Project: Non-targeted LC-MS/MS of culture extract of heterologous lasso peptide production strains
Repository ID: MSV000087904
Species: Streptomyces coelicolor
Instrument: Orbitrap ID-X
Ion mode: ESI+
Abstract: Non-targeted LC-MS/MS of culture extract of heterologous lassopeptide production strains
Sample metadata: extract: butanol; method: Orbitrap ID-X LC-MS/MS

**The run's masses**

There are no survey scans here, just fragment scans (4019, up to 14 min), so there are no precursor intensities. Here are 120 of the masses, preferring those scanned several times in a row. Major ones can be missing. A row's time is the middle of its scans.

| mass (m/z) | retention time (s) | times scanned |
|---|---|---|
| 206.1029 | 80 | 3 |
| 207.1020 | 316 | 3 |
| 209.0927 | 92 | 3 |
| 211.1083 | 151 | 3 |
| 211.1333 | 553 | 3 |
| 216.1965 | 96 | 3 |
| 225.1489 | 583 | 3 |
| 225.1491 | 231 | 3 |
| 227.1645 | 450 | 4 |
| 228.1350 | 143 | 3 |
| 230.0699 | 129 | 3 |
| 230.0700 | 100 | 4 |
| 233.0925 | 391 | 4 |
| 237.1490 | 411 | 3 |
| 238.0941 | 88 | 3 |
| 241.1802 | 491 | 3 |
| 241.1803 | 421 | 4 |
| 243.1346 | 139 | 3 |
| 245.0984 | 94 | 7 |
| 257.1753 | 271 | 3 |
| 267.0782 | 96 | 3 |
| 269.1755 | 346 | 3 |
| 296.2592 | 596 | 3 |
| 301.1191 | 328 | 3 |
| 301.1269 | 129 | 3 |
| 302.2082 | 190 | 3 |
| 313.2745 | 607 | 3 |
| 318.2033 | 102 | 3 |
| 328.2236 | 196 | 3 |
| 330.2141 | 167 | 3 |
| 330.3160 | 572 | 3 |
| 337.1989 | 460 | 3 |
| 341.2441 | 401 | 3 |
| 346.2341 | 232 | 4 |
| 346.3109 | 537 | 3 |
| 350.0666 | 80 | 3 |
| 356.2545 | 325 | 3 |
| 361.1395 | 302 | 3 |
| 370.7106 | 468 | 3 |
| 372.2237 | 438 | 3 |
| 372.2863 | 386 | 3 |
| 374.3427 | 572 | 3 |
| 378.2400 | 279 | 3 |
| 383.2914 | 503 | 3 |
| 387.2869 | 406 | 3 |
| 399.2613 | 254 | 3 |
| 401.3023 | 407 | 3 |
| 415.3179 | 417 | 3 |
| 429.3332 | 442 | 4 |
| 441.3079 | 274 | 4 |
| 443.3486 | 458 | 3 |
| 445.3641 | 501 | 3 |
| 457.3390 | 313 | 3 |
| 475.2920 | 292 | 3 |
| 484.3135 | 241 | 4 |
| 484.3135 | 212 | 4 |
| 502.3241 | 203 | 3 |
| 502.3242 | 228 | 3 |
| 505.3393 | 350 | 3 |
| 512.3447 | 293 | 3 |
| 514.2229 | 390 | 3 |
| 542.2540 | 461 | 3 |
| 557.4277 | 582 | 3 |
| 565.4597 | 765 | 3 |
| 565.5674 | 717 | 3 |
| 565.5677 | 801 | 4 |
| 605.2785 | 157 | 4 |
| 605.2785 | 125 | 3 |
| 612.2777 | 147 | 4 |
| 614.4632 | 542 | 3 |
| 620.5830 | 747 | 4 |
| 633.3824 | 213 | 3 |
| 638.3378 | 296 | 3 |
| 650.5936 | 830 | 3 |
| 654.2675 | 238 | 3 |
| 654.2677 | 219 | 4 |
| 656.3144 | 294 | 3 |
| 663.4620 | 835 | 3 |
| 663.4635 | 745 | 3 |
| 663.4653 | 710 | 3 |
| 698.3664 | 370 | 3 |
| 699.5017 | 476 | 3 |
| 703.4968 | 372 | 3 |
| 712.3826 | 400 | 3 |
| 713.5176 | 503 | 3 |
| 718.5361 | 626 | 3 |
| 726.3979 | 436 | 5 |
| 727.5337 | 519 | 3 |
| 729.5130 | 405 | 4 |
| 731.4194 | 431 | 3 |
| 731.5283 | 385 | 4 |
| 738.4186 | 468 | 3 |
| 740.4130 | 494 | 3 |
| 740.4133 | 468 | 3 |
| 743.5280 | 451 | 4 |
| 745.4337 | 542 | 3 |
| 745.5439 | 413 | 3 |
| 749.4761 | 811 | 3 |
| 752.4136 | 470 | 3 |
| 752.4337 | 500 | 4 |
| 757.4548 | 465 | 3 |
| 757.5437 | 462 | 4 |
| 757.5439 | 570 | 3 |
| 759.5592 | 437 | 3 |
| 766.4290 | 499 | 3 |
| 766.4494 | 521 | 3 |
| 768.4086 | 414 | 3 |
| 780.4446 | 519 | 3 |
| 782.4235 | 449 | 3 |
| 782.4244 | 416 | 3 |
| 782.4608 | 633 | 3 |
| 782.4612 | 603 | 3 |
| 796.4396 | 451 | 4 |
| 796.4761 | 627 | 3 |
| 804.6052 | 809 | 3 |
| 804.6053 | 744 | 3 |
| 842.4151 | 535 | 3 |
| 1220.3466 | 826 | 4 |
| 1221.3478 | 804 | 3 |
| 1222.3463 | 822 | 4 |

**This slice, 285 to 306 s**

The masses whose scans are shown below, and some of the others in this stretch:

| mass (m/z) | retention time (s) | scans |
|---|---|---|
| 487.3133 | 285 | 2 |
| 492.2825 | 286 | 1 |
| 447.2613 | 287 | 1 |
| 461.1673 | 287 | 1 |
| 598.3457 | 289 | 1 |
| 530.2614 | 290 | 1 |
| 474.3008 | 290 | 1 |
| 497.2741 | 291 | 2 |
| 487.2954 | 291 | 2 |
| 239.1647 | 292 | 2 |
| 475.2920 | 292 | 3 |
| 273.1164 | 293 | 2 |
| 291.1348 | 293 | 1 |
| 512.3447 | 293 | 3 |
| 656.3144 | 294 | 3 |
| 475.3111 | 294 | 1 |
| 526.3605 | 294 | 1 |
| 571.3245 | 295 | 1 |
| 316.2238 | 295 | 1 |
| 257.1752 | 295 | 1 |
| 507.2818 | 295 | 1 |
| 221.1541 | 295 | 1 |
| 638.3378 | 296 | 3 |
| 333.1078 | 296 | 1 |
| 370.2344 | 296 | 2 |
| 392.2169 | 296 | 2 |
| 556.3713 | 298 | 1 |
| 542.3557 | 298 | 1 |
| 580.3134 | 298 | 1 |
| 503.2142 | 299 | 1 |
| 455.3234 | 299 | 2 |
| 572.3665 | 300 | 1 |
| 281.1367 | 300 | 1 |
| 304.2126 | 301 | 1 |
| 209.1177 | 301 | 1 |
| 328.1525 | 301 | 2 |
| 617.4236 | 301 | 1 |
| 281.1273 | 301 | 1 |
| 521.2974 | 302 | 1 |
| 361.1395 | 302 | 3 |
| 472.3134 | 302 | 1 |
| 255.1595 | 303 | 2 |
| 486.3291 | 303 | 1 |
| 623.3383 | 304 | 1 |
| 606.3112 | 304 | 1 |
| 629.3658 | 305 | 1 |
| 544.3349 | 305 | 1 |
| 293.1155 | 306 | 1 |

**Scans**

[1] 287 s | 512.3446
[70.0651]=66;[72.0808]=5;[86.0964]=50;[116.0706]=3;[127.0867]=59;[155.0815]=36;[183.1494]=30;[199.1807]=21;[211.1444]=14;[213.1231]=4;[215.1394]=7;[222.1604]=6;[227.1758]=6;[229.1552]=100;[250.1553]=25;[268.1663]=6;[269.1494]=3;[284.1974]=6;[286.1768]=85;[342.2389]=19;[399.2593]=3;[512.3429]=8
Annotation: C25H46N5O6+; most likely C25H45N5O6 as [M+H]+. No structure assigned. Confidence 0.89. Class: Polypeptides.
Peak assignments:
- m/z 512.3429 C25H46N5O6+ (precursor)
- m/z 342.2389 C17H32N3O4+
- m/z 286.1768 C13H24N3O4+
- m/z 284.1974 C14H26N3O3+
- m/z 268.1663 C13H22N3O3+
- m/z 250.1553 C13H20N3O2+
- m/z 229.1552 C11H21N2O3+
- m/z 227.1758 C12H23N2O2+
- m/z 222.1604 C12H20N3O+
- m/z 215.1394 C10H19N2O3+
- m/z 213.1231 C10H17N2O3+
- m/z 211.1444 C11H19N2O2+
- m/z 199.1807 C11H23N2O+
- m/z 183.1494 C10H19N2O+
- m/z 155.0815 C7H11N2O2+
- m/z 127.0867 C6H11N2O+
- m/z 86.0964 C5H12N+
- m/z 72.0808 C4H10N+
- m/z 70.0651 C4H8N+

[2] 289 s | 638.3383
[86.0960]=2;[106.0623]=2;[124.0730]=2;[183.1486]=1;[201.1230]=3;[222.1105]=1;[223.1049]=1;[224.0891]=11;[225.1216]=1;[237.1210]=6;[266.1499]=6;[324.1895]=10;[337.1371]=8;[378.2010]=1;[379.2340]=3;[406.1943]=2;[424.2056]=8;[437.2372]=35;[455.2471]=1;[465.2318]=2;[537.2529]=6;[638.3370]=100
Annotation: Tentative composition C28H49N5NaO10+. Confidence 0.58.
Peak assignments:
- m/z 638.3370 C28H49N5NaO10+ (precursor)
- m/z 537.2529 C23H38N4NaO9+
- m/z 465.2318 C20H34N4NaO7+
- m/z 337.1371 C14H22N2NaO6+
- m/z 324.1895 C14H27N3NaO4+
- m/z 266.1499 C13H20N3O3+
- m/z 237.1210 C10H18N2NaO3+
- m/z 224.0891 C9H15NNaO4+
- m/z 223.1049 C9H16N2NaO3+
- m/z 222.1105 C10H17NNaO3+
- m/z 201.1230 C9H17N2O3+
- m/z 124.0730 C5H11NNaO+
- m/z 106.0623 C5H9NNa+
- m/z 86.0960 C5H12N+

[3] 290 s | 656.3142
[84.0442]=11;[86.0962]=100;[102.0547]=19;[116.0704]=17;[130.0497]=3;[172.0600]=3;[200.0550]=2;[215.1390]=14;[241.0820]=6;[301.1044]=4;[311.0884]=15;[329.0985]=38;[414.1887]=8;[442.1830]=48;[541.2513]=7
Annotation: C29H46N5O12+; most likely C29H45N5O12 as [M+H]+. No structure assigned. Confidence 0.77.
Peak assignments:
- m/z 541.2513 C24H37N4O10+
- m/z 442.1830 C19H28N3O9+
- m/z 329.0985 C13H17N2O8+
- m/z 311.0884 C13H15N2O7+
- m/z 301.1044 C12H17N2O7+
- m/z 241.0820 C10H13N2O5+
- m/z 215.1390 C10H19N2O3+
- m/z 116.0704 C5H10NO2+
- m/z 102.0547 C4H8NO2+
- m/z 86.0962 C5H12N+
- m/z 84.0442 C4H6NO+

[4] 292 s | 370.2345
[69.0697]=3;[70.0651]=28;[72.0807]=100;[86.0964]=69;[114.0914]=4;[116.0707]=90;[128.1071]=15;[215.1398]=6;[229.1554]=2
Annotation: C18H32N3O5+; most likely C18H31N3O5 as [M+H]+. No structure assigned. Confidence 0.99. Class: Carboxylic acids and derivatives.
Peak assignments:
- m/z 215.1398 C10H19N2O3+
- m/z 128.1071 C7H14NO+
- m/z 116.0707 C5H10NO2+
- m/z 114.0914 C6H12NO+
- m/z 86.0964 C5H12N+
- m/z 72.0807 C4H10N+
- m/z 70.0651 C4H8N+

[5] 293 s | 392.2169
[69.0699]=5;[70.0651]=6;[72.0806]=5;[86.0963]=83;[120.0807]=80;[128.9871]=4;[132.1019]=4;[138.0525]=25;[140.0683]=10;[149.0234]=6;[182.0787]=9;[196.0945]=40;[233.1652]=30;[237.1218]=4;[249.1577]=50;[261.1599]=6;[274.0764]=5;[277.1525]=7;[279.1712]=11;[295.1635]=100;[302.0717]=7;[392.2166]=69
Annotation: Appears at about the same time as scan 4, and the two masses fit one molecule, C18H31N3O5, as [M+H]+ there and [M+Na]+ here. That would make the ion C18H31N3NaO5+.
Peak assignments:
- m/z 392.2166 C18H31N3NaO5+ (precursor)
- m/z 295.1635 C13H24N2NaO4+ loss of C5H7NO
- m/z 279.1712 C15H23N2O3+
- m/z 277.1525 C13H22N2NaO3+
- m/z 261.1599 C15H21N2O2+
- m/z 249.1577 C12H22N2NaO2+
- m/z 237.1218 C10H18N2NaO3+
- m/z 233.1652 C14H21N2O+
- m/z 196.0945 C8H15NNaO3+
- m/z 182.0787 C7H13NNaO3+
- m/z 149.0234 C8H5O3+
- m/z 140.0683 C5H11NNaO2+
- m/z 138.0525 C5H9NNaO2+
- m/z 132.1019 C6H14NO2+
- m/z 120.0807 C8H10N+
- m/z 86.0963 C5H12N+
- m/z 72.0806 C4H10N+
- m/z 70.0651 C4H8N+
- m/z 69.0699 C5H9+

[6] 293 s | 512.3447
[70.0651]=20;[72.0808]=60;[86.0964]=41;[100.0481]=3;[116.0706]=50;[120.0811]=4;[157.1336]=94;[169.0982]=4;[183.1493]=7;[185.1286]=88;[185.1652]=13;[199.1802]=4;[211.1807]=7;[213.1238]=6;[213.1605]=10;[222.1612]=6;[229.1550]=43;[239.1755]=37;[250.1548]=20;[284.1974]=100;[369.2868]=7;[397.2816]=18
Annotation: C25H46N5O6+; most likely C25H45N5O6 as [M+H]+. No structure assigned. Confidence 0.70.
Peak assignments:
- m/z 397.2816 C20H37N4O4+
- m/z 369.2868 C19H37N4O3+
- m/z 284.1974 C14H26N3O3+
- m/z 250.1548 C13H20N3O2+
- m/z 239.1755 C13H23N2O2+
- m/z 229.1550 C11H21N2O3+
- m/z 213.1605 C11H21N2O2+
- m/z 213.1238 C10H17N2O3+
- m/z 211.1807 C12H23N2O+
- m/z 199.1802 C11H23N2O+
- m/z 185.1652 C10H21N2O+
- m/z 185.1286 C9H17N2O2+
- m/z 183.1493 C10H19N2O+
- m/z 169.0982 C8H13N2O2+
- m/z 157.1336 C8H17N2O+
- m/z 120.0811 C8H10N+
- m/z 116.0706 C5H10NO2+
- m/z 86.0964 C5H12N+
- m/z 72.0808 C4H10N+
- m/z 70.0651 C4H8N+

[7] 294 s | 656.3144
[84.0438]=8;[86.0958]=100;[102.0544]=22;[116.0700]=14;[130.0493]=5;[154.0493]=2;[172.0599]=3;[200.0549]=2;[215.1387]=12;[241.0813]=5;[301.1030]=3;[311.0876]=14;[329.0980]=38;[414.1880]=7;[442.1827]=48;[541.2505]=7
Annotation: C29H46N5O12+; most likely C29H45N5O12 as [M+H]+. No structure assigned. Confidence 0.77.
Peak assignments:
- m/z 541.2505 C24H37N4O10+
- m/z 442.1827 C19H28N3O9+
- m/z 414.1880 C18H28N3O8+
- m/z 329.0980 C13H17N2O8+
- m/z 311.0876 C13H15N2O7+
- m/z 241.0813 C10H13N2O5+
- m/z 215.1387 C10H19N2O3+
- m/z 130.0493 C5H8NO3+
- m/z 116.0700 C5H10NO2+
- m/z 102.0544 C4H8NO2+
- m/z 86.0958 C5H12N+
- m/z 84.0438 C4H6NO+

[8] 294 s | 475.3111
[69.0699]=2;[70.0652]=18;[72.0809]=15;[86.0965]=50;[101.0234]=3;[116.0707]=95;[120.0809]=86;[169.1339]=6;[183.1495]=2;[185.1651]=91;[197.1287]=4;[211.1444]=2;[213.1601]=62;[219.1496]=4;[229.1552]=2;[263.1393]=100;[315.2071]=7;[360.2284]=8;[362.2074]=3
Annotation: Small ions: 169.1339 C9H17N2O+, 120.0809 C8H10N+, 116.0707 C5H10NO2+, 86.0965 C5H12N+, 72.0809 C4H10N+, 70.0652 C4H8N+. Possible markers: 120.0809 (phenylalanine immonium), 86.0965 (leucine or isoleucine immonium), 70.0652 (proline immonium). No formula scored well. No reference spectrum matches.

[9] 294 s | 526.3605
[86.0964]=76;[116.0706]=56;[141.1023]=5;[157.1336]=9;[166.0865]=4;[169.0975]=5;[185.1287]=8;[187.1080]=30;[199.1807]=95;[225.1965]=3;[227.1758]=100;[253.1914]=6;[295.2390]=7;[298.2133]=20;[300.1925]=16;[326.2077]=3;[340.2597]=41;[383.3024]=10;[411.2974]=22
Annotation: C26H48N5O6+; most likely C26H47N5O6 as [M+H]+. No structure assigned. Confidence 0.97. Class: Polypeptides.
Peak assignments:
- m/z 411.2974 C21H39N4O4+
- m/z 383.3024 C20H39N4O3+
- m/z 340.2597 C18H34N3O3+
- m/z 300.1925 C14H26N3O4+
- m/z 298.2133 C15H28N3O3+
- m/z 295.2390 C17H31N2O2+
- m/z 253.1914 C14H25N2O2+
- m/z 227.1758 C12H23N2O2+
- m/z 199.1807 C11H23N2O+
- m/z 187.1080 C8H15N2O3+
- m/z 185.1287 C9H17N2O2+
- m/z 169.0975 C8H13N2O2+
- m/z 166.0865 C9H12NO2+
- m/z 157.1336 C8H17N2O+
- m/z 141.1023 C7H13N2O+
- m/z 116.0706 C5H10NO2+
- m/z 86.0964 C5H12N+

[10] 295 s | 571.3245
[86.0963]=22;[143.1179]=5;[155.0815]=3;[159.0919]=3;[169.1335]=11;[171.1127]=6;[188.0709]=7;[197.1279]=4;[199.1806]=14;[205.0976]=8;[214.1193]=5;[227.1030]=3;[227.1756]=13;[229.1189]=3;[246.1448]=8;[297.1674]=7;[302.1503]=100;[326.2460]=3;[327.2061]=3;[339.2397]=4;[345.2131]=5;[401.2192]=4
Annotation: Tentative composition C29H43N6O6+. Confidence 0.63.
Peak assignments:
- m/z 401.2192 C21H29N4O4+
- m/z 345.2131 C15H29N4O5+
- m/z 302.1503 C16H20N3O3+
- m/z 297.1674 C12H21N6O3+
- m/z 246.1448 C10H20N3O4+
- m/z 227.1756 C12H23N2O2+
- m/z 214.1193 C9H16N3O3+
- m/z 205.0976 C11H13N2O2+
- m/z 199.1806 C11H23N2O+
- m/z 188.0709 C11H10NO2+
- m/z 171.1127 C8H15N2O2+
- m/z 169.1335 C9H17N2O+
- m/z 143.1179 C7H15N2O+
- m/z 86.0963 C5H12N+

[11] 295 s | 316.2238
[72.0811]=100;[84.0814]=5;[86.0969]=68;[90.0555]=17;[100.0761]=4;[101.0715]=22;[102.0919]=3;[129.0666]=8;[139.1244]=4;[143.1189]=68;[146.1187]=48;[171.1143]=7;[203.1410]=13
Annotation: Tentative composition C15H30N3O4+. This spectrum alone may not be enough to confirm it. Confidence 0.79.
Peak assignments:
- m/z 203.1410 C12H17N3+•
- m/z 143.1189 C7H15N2O+
- m/z 129.0666 C5H9N2O2+
- m/z 101.0715 C4H9N2O+
- m/z 100.0761 C5H10NO+
- m/z 90.0555 C3H8NO2+
- m/z 86.0969 C5H12N+
- m/z 84.0814 C5H10N+
- m/z 72.0811 C4H10N+
Possible structures for C15H29N3O4 [M+H]+ (probability):
- CC(C)C(N)C(=O)NC(C(=O)NC(C(=O)O)C(C)C)C(C)C: 28%
- something else: 72%

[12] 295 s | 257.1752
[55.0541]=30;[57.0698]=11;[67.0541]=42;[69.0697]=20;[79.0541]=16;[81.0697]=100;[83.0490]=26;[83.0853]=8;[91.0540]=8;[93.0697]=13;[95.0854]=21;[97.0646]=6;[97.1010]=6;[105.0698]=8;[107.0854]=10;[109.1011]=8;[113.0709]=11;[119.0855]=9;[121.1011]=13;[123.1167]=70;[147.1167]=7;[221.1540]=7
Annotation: C14H25O4+; most likely C14H24O4 as [M+H]+. No structure assigned. Confidence 0.92.
Peak assignments:
- m/z 221.1540 C14H21O2+ loss of 2 H2O
- m/z 147.1167 C11H15+
- m/z 123.1167 C9H15+
- m/z 121.1011 C9H13+
- m/z 119.0855 C9H11+
- m/z 109.1011 C8H13+
- m/z 107.0854 C8H11+
- m/z 105.0698 C8H9+
- m/z 97.1010 C7H13+
- m/z 97.0646 C6H9O+
- m/z 95.0854 C7H11+
- m/z 93.0697 C7H9+
- m/z 91.0540 C7H7+
- m/z 83.0853 C6H11+
- m/z 83.0490 C5H7O+
- m/z 81.0697 C6H9+
- m/z 79.0541 C6H7+
- m/z 69.0697 C5H9+
- m/z 67.0541 C5H7+
- m/z 57.0698 C4H9+
- m/z 55.0541 C4H7+

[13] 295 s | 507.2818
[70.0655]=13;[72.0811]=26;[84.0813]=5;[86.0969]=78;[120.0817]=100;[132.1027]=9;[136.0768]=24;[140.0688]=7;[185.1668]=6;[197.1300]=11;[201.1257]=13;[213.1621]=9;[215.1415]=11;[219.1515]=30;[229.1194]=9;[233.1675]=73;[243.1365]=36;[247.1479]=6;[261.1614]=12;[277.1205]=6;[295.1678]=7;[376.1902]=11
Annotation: C25H39N4O7+; most likely C25H38N4O7 as [M+H]+. No structure assigned. Confidence 0.93.
Peak assignments:
- m/z 376.1902 C24H26NO3+
- m/z 247.1479 C19H19+
- m/z 243.1365 C14H17N3O+•
- m/z 215.1415 C13H17N3+•
- m/z 201.1257 C12H15N3+•
- m/z 132.1027 C6H14NO2+
- m/z 120.0817 C8H10N+
- m/z 86.0969 C5H12N+
- m/z 84.0813 C5H10N+
- m/z 72.0811 C4H10N+
- m/z 70.0655 C4H8N+

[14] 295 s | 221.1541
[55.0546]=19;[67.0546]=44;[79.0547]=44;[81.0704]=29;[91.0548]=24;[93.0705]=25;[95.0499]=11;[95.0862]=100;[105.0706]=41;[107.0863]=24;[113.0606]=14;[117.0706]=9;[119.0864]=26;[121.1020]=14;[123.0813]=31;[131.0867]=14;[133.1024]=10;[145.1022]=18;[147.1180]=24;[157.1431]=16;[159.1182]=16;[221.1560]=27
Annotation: Elutes with scan 12, and the two masses fit one molecule, C14H24O4, as [M+H]+ there and [M+H-2H2O]+ here. That would make the ion C14H21O2+.
Peak assignments:
- m/z 221.1560 C14H21O2+ (precursor)
- m/z 145.1022 C11H13+ loss of C3H8O2
- m/z 123.0813 C8H11O+ loss of C6H10O
- m/z 121.1020 C9H13+
- m/z 119.0864 C9H11+
- m/z 117.0706 C9H9+
- m/z 113.0606 C6H9O2+
- m/z 107.0863 C8H11+
- m/z 105.0706 C8H9+
- m/z 95.0862 C7H11+
- m/z 95.0499 C6H7O+
- m/z 93.0705 C7H9+
- m/z 91.0548 C7H7+
- m/z 81.0704 C6H9+
- m/z 79.0547 C6H7+
- m/z 67.0546 C5H7+
- m/z 55.0546 C4H7+

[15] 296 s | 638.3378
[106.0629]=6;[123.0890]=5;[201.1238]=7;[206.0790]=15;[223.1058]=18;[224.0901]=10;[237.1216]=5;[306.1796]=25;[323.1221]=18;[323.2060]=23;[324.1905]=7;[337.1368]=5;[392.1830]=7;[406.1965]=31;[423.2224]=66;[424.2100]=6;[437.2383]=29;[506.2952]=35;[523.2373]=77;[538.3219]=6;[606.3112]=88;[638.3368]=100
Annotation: Precursor loses CH4O to 606.3112, C5H8O4 to 506.2952. No formula scored well. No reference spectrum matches.

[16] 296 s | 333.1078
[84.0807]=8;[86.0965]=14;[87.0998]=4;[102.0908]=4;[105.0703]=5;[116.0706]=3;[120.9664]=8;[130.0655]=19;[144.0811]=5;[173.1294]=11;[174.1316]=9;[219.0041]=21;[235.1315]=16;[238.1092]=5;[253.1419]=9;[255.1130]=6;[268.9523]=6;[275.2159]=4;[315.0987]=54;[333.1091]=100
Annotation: Candidate ion formulas, none certain: C16H17N2O6+ 0.51. The first would be C16H16N2O6 as [M+H]+. Assuming C16H17N2O6+: assigned ions: 315.0987 C16H15N2O5+, 255.1130 C15H15N2O2+, 144.0811 C10H10N+, 130.0655 C9H8N+, 116.0706 C5H10NO2+, 105.0703 C8H9+, 84.0807 C5H10N+. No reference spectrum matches.

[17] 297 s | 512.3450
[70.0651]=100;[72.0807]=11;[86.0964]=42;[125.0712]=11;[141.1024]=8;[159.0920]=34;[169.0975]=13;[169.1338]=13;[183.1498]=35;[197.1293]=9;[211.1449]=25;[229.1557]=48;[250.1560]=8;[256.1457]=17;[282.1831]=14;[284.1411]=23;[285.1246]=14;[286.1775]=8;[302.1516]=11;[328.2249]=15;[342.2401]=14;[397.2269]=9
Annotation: Tentative composition C25H46N5O6+. Confidence 0.58.
Peak assignments:
- m/z 282.1831 C16H26O4+•
- m/z 250.1560 C13H20N3O2+
- m/z 229.1557 C11H21N2O3+
- m/z 211.1449 C11H19N2O2+
- m/z 197.1293 C10H17N2O2+
- m/z 183.1498 C10H19N2O+
- m/z 169.1338 C9H17N2O+
- m/z 169.0975 C8H13N2O2+
- m/z 159.0920 C10H11N2+
- m/z 141.1024 C7H13N2O+
- m/z 125.0712 C6H9N2O+
- m/z 86.0964 C5H12N+
- m/z 72.0807 C4H10N+
- m/z 70.0651 C4H8N+

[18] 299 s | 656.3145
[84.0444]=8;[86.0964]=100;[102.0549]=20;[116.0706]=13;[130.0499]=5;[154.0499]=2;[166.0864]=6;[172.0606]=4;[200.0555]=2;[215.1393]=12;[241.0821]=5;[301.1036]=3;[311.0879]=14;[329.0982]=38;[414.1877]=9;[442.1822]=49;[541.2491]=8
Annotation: C29H46N5O12+; most likely C29H45N5O12 as [M+H]+. No structure assigned. Confidence 0.77.
Peak assignments:
- m/z 541.2491 C24H37N4O10+
- m/z 442.1822 C19H28N3O9+
- m/z 414.1877 C18H28N3O8+
- m/z 329.0982 C13H17N2O8+
- m/z 311.0879 C13H15N2O7+
- m/z 241.0821 C10H13N2O5+
- m/z 215.1393 C10H19N2O3+
- m/z 166.0864 C9H12NO2+
- m/z 130.0499 C5H8NO3+
- m/z 116.0706 C5H10NO2+
- m/z 102.0549 C4H8NO2+
- m/z 86.0964 C5H12N+
- m/z 84.0444 C4H6NO+

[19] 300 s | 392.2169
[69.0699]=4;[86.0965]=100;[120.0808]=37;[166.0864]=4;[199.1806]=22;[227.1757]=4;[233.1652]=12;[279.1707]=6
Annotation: Appears at about the same time as scan 4, and the two masses fit one molecule, C18H31N3O5, as [M+H]+ there and [M+Na]+ here. So this ion is probably C18H31N3NaO5+.
Peak assignments:
- m/z 279.1707 C15H23N2O3+
- m/z 233.1652 C14H21N2O+
- m/z 227.1757 C12H23N2O2+
- m/z 199.1806 C11H23N2O+
- m/z 120.0808 C8H10N+
- m/z 86.0965 C5H12N+
- m/z 69.0699 C5H9+

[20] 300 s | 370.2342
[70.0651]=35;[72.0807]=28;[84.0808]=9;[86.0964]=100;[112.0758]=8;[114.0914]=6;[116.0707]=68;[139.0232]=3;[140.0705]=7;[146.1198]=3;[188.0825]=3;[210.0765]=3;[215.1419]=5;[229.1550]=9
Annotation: C18H32N3O5+; most likely C18H31N3O5 as [M+H]+. No structure assigned. Confidence 0.98. Class: Carboxylic acids and derivatives.
Peak assignments:
- m/z 229.1550 C11H21N2O3+
- m/z 140.0705 C7H10NO2+
- m/z 116.0707 C5H10NO2+
- m/z 114.0914 C6H12NO+
- m/z 112.0758 C6H10NO+
- m/z 86.0964 C5H12N+
- m/z 84.0808 C5H10N+
- m/z 72.0807 C4H10N+
- m/z 70.0651 C4H8N+

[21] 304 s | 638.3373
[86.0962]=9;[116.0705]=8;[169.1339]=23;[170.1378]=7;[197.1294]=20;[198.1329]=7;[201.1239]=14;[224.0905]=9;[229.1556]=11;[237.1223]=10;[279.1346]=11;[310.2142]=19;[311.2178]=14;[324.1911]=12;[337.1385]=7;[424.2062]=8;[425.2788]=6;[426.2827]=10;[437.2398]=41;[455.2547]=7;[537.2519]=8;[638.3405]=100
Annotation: Tentative composition C28H49N5NaO10+. Another ion of the same compound would help confirm this. Confidence 0.72.
Peak assignments:
- m/z 638.3405 C28H49N5NaO10+ (precursor)
- m/z 537.2519 C23H38N4NaO9+
- m/z 455.2547 C26H35N2O5+
- m/z 324.1911 C16H26N3O4+
- m/z 311.2178 C13H31N2O6+
- m/z 310.2142 C19H29NNaO+
- m/z 237.1223 C10H15N5O2+•
- m/z 224.0905 C10H11N5Na+
- m/z 201.1239 C9H17N2O3+
- m/z 169.1339 C9H17N2O+
- m/z 116.0705 C5H10NO2+
- m/z 86.0962 C5H12N+

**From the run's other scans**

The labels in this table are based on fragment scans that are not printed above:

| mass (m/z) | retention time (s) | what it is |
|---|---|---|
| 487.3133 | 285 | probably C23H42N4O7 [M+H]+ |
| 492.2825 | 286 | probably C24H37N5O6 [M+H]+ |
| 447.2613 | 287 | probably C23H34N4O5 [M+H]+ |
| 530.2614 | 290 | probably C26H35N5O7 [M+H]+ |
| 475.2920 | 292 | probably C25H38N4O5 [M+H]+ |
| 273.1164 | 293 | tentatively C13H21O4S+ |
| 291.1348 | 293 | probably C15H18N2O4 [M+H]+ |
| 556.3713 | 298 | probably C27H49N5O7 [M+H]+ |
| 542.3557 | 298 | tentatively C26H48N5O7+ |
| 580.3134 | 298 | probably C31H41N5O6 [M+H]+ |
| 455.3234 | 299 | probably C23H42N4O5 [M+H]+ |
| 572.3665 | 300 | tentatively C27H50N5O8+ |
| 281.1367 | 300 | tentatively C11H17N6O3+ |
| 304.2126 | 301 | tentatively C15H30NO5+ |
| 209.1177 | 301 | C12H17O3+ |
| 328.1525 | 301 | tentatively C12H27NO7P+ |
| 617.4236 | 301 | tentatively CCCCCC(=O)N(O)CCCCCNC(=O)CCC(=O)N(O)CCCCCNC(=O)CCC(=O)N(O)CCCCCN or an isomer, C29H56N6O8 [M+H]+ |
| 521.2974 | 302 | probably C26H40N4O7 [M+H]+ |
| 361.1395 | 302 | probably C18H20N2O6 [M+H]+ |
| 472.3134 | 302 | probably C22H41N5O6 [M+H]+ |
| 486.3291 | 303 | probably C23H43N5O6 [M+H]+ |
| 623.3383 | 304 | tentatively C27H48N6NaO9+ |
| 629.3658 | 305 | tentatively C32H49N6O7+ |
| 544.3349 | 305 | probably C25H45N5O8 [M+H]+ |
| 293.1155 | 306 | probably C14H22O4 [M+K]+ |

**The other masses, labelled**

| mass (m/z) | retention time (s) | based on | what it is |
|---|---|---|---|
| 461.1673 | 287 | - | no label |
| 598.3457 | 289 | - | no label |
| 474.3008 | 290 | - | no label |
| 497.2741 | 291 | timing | probably [M+Na]+ of the molecule that gives 475.2920 (C25H38N4O5) |
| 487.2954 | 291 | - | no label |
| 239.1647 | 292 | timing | probably [M+H-H2O]+ of the molecule that gives 257.1752 (C14H24O4) |
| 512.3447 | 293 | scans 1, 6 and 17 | probably C25H45N5O6 [M+H]+ |
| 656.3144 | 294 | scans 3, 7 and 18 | probably C29H45N5O12 [M+H]+ |
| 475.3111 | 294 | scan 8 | no label |
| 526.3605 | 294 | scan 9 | probably C26H47N5O6 [M+H]+ |
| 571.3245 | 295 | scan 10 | tentatively C29H43N6O6+ |
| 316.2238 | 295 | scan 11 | tentatively C15H30N3O4+ |
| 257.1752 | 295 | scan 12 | probably C14H24O4 [M+H]+ |
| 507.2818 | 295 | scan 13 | probably C25H38N4O7 [M+H]+ |
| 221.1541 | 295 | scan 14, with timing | probably [M+H-2H2O]+ of the molecule that gives 257.1752 (C14H24O4) |
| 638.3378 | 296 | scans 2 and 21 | tentatively C28H49N5NaO10+ |
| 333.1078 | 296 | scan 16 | no label |
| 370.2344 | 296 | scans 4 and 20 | probably C18H31N3O5 [M+H]+ |
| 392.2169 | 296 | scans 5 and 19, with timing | probably [M+Na]+ of the molecule that gives 370.2344 (C18H31N3O5) |
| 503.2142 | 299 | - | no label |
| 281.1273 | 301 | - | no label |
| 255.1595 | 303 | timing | probably [M+H]+ of the molecule that gives 293.1155 (C14H22O4) |
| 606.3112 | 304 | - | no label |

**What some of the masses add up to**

- At 292 s, 2 masses probably come from one molecule, C25H38N4O5: 475.2920 [M+H]+ and 497.2741 [M+Na]+.
- At 295 s, 3 masses probably come from one molecule, C14H24O4: 257.1752 [M+H]+, 239.1647 [M+H-H2O]+ and 221.1541 [M+H-2H2O]+.
- At 296 s, 2 masses probably come from one molecule, C18H31N3O5: 370.2344 [M+H]+ and 392.2169 [M+Na]+.
- At 306 s, 2 masses probably come from one molecule, C14H22O4: 293.1155 [M+K]+ and 255.1595 [M+H]+.